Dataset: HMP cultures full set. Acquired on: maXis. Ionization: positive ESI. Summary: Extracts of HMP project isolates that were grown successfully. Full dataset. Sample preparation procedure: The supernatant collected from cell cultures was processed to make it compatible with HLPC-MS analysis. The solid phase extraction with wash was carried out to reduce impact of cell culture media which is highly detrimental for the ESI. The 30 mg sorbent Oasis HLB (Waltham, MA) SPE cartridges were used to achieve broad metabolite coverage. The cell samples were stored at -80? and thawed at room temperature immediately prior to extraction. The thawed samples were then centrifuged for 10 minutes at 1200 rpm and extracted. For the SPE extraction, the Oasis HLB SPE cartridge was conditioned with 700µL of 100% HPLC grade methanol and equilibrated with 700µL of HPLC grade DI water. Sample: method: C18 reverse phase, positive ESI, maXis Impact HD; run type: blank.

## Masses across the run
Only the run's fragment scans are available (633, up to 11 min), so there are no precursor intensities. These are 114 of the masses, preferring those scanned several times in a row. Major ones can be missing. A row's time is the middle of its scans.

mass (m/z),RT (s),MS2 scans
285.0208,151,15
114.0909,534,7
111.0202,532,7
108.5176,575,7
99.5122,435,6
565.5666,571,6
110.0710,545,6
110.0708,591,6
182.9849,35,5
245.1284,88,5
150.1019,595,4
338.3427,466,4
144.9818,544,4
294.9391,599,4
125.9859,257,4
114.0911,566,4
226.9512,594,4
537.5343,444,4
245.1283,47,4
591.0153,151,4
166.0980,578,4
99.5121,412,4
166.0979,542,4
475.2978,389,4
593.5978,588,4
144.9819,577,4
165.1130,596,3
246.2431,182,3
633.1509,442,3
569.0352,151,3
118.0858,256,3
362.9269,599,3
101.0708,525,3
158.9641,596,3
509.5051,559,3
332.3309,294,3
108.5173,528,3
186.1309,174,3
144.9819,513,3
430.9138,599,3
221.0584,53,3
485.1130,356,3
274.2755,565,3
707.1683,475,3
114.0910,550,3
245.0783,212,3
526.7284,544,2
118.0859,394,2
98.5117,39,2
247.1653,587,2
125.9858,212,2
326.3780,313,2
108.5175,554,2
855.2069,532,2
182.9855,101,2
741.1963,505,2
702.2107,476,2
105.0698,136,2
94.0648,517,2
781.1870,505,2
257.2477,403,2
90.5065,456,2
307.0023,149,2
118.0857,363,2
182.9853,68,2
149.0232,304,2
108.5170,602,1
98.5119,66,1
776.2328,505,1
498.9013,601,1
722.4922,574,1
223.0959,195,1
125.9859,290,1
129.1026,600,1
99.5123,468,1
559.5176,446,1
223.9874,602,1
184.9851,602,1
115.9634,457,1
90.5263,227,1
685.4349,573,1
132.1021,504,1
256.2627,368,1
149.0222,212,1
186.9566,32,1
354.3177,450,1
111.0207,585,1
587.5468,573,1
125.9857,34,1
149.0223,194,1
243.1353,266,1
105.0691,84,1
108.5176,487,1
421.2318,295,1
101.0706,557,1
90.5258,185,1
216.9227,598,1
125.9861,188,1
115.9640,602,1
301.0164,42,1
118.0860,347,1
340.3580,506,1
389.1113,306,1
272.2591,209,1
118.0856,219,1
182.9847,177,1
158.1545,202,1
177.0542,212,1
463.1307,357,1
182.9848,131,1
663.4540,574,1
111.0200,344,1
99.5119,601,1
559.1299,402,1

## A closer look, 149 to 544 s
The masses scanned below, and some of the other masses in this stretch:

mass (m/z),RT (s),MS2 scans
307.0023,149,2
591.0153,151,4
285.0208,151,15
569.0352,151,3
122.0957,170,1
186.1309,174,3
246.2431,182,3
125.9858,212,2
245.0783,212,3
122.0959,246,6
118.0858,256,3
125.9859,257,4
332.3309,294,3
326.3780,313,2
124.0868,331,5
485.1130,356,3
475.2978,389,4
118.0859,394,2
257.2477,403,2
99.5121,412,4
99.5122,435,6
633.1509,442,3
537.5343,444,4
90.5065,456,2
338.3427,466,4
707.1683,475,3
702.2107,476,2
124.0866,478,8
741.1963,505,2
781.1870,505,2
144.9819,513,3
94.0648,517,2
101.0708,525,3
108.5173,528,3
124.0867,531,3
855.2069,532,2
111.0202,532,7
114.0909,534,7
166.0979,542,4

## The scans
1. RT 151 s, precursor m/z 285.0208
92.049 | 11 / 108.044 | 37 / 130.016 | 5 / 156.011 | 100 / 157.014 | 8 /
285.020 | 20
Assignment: Best structure, with high confidence: Sulfachloropyridazine, Nc1ccc(S(=O)(=O)Nc2ccc(Cl)nn2)cc1 (C10H9ClN4O2S, [M+H]+).
Peaks: 285.020 C10H10ClN4O2S+ precursor | 156.011 C6H6NO2S+ | 130.016 C4H5ClN3+ | 108.044 C6H6NO+ | 92.049 C6H6N+
Chance of each structure for C10H9ClN4O2S [M+H]+: 0.91 Sulfachloropyridazine, Nc1ccc(S(=O)(=O)Nc2ccc(Cl)nn2)cc1 | 0.04 Sulfaclozine, Nc1ccc(S(=O)(=O)Nc2cncc(Cl)n2)cc1 | 0.05 not listed

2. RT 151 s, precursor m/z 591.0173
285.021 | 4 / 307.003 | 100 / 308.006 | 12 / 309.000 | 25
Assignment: Appears at about the same time as scan 1, and the two masses fit one molecule, C10H9ClN4O2S, as [M+H]+ there and [2M+Na]+ here. So this ion is probably C20H18Cl2N8NaO4S2+.

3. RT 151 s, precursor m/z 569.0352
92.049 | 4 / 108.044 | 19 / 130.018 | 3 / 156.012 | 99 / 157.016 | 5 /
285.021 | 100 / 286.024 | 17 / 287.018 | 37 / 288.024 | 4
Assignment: Elutes with scan 1, and together they fit one molecule, C10H9ClN4O2S, as [M+H]+ there and [2M+H]+ here. That would make the ion C20H19Cl2N8O4S2+.
Peaks: 156.012 C6H6NO2S+ | 108.044 C6H6NO+

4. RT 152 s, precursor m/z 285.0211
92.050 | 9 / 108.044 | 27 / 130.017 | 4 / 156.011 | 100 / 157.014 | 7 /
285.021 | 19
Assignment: Best structure, with high confidence: Sulfachloropyridazine, Nc1ccc(S(=O)(=O)Nc2ccc(Cl)nn2)cc1 (C10H9ClN4O2S, [M+H]+). Class: Benzene and substituted derivatives.
Peaks: 285.021 C10H10ClN4O2S+ precursor | 156.011 C6H6NO2S+ | 130.017 C4H5ClN3+ | 108.044 C6H6NO+ | 92.050 C6H6N+
Chance of each structure for C10H9ClN4O2S [M+H]+: 0.91 Sulfachloropyridazine, Nc1ccc(S(=O)(=O)Nc2ccc(Cl)nn2)cc1 | 0.04 Sulfaclozine, Nc1ccc(S(=O)(=O)Nc2cncc(Cl)n2)cc1 | 0.05 not listed

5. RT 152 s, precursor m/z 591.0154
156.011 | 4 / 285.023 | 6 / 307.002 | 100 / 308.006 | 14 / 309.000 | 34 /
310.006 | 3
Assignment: Elutes with scan 1, and together they fit one molecule, C10H9ClN4O2S, as [M+H]+ there and [2M+Na]+ here. That would make the ion C20H18Cl2N8NaO4S2+.

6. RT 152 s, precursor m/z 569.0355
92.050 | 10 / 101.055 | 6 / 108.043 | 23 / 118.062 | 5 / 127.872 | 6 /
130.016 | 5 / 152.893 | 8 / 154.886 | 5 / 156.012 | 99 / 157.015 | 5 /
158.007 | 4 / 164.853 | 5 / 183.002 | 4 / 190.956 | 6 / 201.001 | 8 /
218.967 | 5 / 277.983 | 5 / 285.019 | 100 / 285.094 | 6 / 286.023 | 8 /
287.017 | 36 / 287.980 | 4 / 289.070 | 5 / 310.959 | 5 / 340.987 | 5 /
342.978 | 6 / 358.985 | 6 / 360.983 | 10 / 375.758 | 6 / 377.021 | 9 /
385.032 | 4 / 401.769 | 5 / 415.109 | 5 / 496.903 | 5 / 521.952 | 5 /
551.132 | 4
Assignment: Appears at about the same time as scan 1, and together they fit one molecule, C10H9ClN4O2S, as [M+H]+ there and [2M+H]+ here. That would make the ion C20H19Cl2N8O4S2+.
Peaks: 415.109 C17H19N8OS2+ | 156.012 C6H6NO2S+ | 130.016 C4H5ClN3+ | 118.062 C3H8N3O2+ | 108.043 C6H6NO+ | 92.050 C6H6N+

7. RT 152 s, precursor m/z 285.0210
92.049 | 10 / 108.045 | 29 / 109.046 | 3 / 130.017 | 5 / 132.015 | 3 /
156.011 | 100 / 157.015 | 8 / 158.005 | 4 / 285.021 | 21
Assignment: Ion formula C10H10ClN4O2S+; adduct and structure open. Class: Benzene and substituted derivatives.
Peaks: 285.021 C10H10ClN4O2S+ precursor | 156.011 C6H6NO2S+ | 130.017 C4H5ClN3+ | 108.045 C6H6NO+ | 92.049 C6H6N+

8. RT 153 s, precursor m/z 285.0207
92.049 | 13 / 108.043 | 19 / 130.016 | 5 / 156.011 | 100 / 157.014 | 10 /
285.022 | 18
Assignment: Best structure, with high confidence: Sulfachloropyridazine, Nc1ccc(S(=O)(=O)Nc2ccc(Cl)nn2)cc1 (C10H9ClN4O2S, [M+H]+). Class: Benzene and substituted derivatives.
Peaks: 285.022 C10H10ClN4O2S+ precursor | 156.011 C6H6NO2S+ | 130.016 C4H5ClN3+ | 108.043 C6H6NO+ | 92.049 C6H6N+
Chance of each structure for C10H9ClN4O2S [M+H]+: 0.91 Sulfachloropyridazine, Nc1ccc(S(=O)(=O)Nc2ccc(Cl)nn2)cc1 | 0.04 Sulfaclozine, Nc1ccc(S(=O)(=O)Nc2cncc(Cl)n2)cc1 | 0.05 not listed

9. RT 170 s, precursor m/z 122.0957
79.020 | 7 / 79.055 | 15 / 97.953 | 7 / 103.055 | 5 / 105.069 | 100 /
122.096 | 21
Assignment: Ion formula C8H12N+; adduct and structure open. Class: Benzene and substituted derivatives.
Peaks: 122.096 C8H12N+ precursor | 105.069 C8H9+ (NH3 lost) | 79.055 C6H7+ (C2H5N lost)

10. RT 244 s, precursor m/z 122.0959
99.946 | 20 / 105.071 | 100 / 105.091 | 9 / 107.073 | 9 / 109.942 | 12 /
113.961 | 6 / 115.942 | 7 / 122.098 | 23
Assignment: Ion formula C8H12N+; adduct and structure open. Class: Benzene and substituted derivatives.
Peaks: 105.071 C8H9+ (NH3 lost)

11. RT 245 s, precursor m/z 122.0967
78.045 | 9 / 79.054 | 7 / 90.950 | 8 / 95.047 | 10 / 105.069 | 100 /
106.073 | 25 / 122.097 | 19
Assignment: Ion formula C8H12N+; adduct and structure open. Class: Benzene and substituted derivatives.
Peaks: 122.097 C8H12N+ precursor | 105.069 C8H9+ (NH3 lost) | 79.054 C6H7+ (C2H5N lost)

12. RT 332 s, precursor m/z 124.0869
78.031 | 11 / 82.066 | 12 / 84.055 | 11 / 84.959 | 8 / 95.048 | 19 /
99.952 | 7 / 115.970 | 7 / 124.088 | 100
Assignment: Ion C6H10N3+, likely [M+H]+ of C6H9N3; structure open.
Peaks: 124.088 C6H10N3+ precursor | 95.048 C4H5N3+• | 84.055 C3H6N3+ (C3H4 lost) | 82.066 C5H8N+ (CH2N2 lost)
Chance of each structure for C6H9N3 [M+H]+: 0.25 2-amino-4,6-dimethylpyrimidine, Cc1cc(C)nc(N)n1 | 0.05 5-propyl-1,2,4-triazacyclohexa-2,3,5-triene, CCCC1=CNN=C=N1 | 0.04 5-prop-2-ynyl-4,5-dihydro-1H-imidazol-2-amine, C#CCC1CN=C(N)N1 | 0.66 not listed

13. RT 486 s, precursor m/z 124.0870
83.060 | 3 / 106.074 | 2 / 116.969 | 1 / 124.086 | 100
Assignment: Ion formula C6H10N3+; adduct and structure open.
Peaks: 124.086 C6H10N3+ precursor | 83.060 C4H7N2+ (C2H3N lost)

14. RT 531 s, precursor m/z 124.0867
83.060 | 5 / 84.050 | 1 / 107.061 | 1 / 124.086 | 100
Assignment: Ion formula C6H10N3+; adduct and structure open.
Peaks: 124.086 C6H10N3+ precursor | 107.061 C6H7N2+ (NH3 lost) | 83.060 C4H7N2+ (C2H3N lost)

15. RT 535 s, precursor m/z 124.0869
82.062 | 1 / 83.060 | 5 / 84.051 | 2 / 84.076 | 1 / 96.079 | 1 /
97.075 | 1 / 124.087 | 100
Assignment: Ion formula C6H10N3+; adduct and structure open.
Peaks: 124.087 C6H10N3+ precursor | 97.075 C5H9N2+ (HCN lost) | 83.060 C4H7N2+ (C2H3N lost)

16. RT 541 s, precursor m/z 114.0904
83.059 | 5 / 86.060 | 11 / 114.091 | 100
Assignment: Ion C6H12NO+, likely [M+H]+ of C6H11NO; structure open. A better scan would help confirm this.
Peaks: 114.091 C6H12NO+ precursor | 86.060 C4H8NO+ (C2H4 lost)
Chance of each structure for C6H11NO [M+H]+: 0.08 1-Ethyl-2-pyrrolidinone, CCN1CCCC1=O | 0.05 2-(azetidin-1-yl)prop-2-en-1-ol, C=C(CO)N1CCC1 | 0.04 1-(methylamino)penta-1,4-dien-3-ol, C=CC(O)C=CNC | 0.83 not listed

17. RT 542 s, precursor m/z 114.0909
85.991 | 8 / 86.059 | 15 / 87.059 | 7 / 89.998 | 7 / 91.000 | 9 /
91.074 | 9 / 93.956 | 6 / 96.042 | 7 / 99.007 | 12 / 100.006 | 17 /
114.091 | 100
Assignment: Tentative composition C6H12NO+. A better scan would help confirm this.

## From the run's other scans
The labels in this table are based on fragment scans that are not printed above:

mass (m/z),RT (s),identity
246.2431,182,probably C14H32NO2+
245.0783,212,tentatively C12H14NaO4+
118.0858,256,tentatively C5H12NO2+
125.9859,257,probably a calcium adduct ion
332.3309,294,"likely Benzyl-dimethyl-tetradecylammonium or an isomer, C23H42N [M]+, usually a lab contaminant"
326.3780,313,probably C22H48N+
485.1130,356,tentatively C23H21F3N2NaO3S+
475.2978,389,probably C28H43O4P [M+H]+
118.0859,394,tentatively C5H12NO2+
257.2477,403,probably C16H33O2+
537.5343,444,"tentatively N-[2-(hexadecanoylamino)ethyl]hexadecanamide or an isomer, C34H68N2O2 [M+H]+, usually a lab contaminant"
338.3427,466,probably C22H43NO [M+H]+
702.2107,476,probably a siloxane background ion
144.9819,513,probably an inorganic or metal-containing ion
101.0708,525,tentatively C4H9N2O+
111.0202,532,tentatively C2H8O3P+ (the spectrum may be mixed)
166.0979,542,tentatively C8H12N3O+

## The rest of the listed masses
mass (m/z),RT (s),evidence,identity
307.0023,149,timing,"probably [M+Na]+ of the molecule that gives 285.0208 (Sulfachloropyridazine), often an added standard"
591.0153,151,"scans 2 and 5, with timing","probably [2M+Na]+ of the molecule that gives 285.0208 (Sulfachloropyridazine), often an added standard"
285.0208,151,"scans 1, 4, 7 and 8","Sulfachloropyridazine, C10H9ClN4O2S [M+H]+, often an added standard"
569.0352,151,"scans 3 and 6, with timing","probably [2M+H]+ of the molecule that gives 285.0208 (Sulfachloropyridazine), often an added standard"
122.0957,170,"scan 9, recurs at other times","C8H12N+ (perhaps background, or a peak's tail)"
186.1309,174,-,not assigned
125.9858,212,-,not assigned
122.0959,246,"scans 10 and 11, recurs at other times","C8H12N+ (perhaps background, or a peak's tail)"
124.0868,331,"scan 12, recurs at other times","probably C6H9N3 [M+H]+ (perhaps background, or a peak's tail)"
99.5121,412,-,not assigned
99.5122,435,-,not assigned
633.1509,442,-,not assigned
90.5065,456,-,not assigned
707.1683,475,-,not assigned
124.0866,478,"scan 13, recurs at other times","C6H10N3+ (perhaps background, or a peak's tail)"
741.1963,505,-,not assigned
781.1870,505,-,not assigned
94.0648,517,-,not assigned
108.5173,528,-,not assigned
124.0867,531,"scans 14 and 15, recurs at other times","C6H10N3+ (perhaps background, or a peak's tail)"
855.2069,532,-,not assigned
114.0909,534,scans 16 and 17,probably C6H11NO [M+H]+

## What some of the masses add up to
- At 151 s, 4 masses probably come from one molecule, Sulfachloropyridazine (C10H9ClN4O2S), often an added standard: 285.0208 [M+H]+, 307.0023 [M+Na]+, 569.0352 [2M+H]+ and 591.0153 [2M+Na]+.